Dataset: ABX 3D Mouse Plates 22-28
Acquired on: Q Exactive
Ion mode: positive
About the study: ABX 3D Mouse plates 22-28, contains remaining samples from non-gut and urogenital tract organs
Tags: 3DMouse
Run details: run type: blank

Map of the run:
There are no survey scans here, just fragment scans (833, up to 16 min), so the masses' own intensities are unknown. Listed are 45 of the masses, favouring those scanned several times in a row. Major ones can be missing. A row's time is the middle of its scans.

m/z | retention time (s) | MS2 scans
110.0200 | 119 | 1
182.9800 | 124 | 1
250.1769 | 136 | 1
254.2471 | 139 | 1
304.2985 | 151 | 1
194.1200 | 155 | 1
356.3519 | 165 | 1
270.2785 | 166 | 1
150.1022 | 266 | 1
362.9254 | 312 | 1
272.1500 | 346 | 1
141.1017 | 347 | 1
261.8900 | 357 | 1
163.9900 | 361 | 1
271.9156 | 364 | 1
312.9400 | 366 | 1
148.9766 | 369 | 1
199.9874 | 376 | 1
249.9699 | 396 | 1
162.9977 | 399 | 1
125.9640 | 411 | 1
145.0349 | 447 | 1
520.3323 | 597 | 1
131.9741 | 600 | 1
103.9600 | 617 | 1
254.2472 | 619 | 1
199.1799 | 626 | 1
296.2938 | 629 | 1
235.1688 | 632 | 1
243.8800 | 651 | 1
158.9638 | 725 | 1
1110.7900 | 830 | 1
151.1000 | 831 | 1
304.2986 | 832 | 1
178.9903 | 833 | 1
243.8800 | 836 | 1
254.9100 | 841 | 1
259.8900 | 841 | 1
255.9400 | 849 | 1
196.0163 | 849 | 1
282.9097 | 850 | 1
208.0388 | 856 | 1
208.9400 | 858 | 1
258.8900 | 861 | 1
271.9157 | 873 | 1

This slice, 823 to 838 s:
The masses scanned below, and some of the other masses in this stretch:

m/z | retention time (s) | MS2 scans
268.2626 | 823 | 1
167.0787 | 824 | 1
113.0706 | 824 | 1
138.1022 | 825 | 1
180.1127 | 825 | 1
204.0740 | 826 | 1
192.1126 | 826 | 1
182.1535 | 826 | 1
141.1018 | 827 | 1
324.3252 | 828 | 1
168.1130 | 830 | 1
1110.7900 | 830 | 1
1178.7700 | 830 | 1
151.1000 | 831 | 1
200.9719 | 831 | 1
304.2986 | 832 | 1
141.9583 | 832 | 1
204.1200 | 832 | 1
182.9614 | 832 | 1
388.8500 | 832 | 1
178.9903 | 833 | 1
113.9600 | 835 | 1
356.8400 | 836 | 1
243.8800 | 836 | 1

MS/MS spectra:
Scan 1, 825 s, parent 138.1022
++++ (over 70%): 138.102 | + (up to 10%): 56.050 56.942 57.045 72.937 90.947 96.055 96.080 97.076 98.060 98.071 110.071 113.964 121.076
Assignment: Composition C7H12N3+; not identified further. Estimated probability 1.00.
Annotated peaks: 56.050 C3H6N+ (C4H6N2 lost); 57.045 C2H5N2+ (C5H7N lost); 96.055 C4H6N3+ (C3H6 lost); 96.080 C6H10N+ (CH2N2 lost); 97.076 C5H9N2+ (C2H3N lost); 98.071 C4H8N3+ (C3H4 lost); 110.071 C5H8N3+ (C2H4 lost); 121.076 C7H9N2+ (NH3 lost); 138.102 C7H12N3+ (precursor)

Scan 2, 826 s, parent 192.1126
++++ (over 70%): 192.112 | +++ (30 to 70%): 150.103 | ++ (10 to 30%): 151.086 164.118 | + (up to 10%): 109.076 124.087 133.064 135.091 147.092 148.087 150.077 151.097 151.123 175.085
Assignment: Composition C10H14N3O+; not identified further. Estimated probability 0.98.
Annotated peaks: 109.076 C6H9N2+ (C4H5NO lost); 124.087 C6H10N3+ (C4H4O lost); 133.064 C9H9O+ (CH5N3 lost); 135.091 C8H11N2+ (C2H3NO lost); 147.092 C9H11N2+ (CH3NO lost); 148.087 C8H10N3+ (C2H4O lost); 150.103 C8H12N3+ (C2H2O lost); 151.086 C8H11N2O+ (C2H3N lost); 164.118 C9H14N3+ (CO lost); 192.112 C10H14N3O+ (precursor)

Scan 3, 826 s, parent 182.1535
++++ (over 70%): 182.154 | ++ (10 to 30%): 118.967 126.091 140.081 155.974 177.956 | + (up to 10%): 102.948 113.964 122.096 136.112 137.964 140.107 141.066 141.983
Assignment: Tentative composition C11H20NO+.

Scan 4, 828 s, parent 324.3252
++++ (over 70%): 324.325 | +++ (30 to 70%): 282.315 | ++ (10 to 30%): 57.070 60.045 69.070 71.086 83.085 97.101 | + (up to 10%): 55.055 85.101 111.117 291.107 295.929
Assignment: Composition C21H42NO+; not identified further. Estimated probability 1.00.
Annotated peaks: 55.055 C4H7+; 57.070 C4H9+; 60.045 C2H6NO+; 69.070 C5H9+; 71.086 C5H11+; 83.085 C6H11+; 85.101 C6H13+; 97.101 C7H13+; 111.117 C8H15+; 282.315 C19H40N+ (C2H2O lost); 324.325 C21H42NO+ (precursor)

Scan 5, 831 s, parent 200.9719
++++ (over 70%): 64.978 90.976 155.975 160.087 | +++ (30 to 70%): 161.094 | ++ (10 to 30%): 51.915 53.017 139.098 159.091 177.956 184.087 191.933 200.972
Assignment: Likely inorganic or metal-containing ion. Estimated probability 0.80.

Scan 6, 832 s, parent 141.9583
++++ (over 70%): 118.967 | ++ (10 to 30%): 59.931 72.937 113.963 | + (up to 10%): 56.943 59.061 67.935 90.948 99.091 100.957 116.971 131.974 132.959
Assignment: Likely inorganic or metal-containing ion. Estimated probability 0.80.

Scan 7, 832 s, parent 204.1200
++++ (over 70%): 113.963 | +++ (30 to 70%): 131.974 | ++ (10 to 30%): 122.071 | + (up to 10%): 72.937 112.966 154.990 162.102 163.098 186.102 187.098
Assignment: Not annotated.

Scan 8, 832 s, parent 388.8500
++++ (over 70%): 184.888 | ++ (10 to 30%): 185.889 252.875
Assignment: Likely inorganic or metal-containing ion. Estimated probability 0.80.

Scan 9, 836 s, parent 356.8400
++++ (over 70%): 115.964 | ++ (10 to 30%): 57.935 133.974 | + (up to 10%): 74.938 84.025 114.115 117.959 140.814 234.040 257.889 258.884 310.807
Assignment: Likely inorganic or metal-containing ion. Estimated probability 0.80.

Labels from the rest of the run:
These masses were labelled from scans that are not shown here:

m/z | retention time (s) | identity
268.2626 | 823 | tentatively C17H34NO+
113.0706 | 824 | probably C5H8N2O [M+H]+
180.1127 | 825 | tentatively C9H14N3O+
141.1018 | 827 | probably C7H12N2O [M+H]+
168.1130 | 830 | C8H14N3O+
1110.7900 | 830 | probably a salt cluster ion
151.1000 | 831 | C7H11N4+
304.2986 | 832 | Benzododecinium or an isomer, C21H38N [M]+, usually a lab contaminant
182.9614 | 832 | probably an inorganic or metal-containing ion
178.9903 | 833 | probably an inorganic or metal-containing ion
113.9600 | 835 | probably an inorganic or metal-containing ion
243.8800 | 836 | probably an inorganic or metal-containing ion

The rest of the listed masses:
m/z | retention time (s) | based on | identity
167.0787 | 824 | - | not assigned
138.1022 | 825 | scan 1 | C7H12N3+
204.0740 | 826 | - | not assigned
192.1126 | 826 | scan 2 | C10H14N3O+
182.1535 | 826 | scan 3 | tentatively C11H20NO+
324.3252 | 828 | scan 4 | C21H42NO+
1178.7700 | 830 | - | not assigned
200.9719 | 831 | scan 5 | probably an inorganic or metal-containing ion
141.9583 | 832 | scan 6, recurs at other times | probably an inorganic or metal-containing ion (perhaps background, or a peak's tail)
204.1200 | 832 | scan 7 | not assigned
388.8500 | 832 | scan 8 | probably an inorganic or metal-containing ion
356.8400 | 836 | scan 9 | probably an inorganic or metal-containing ion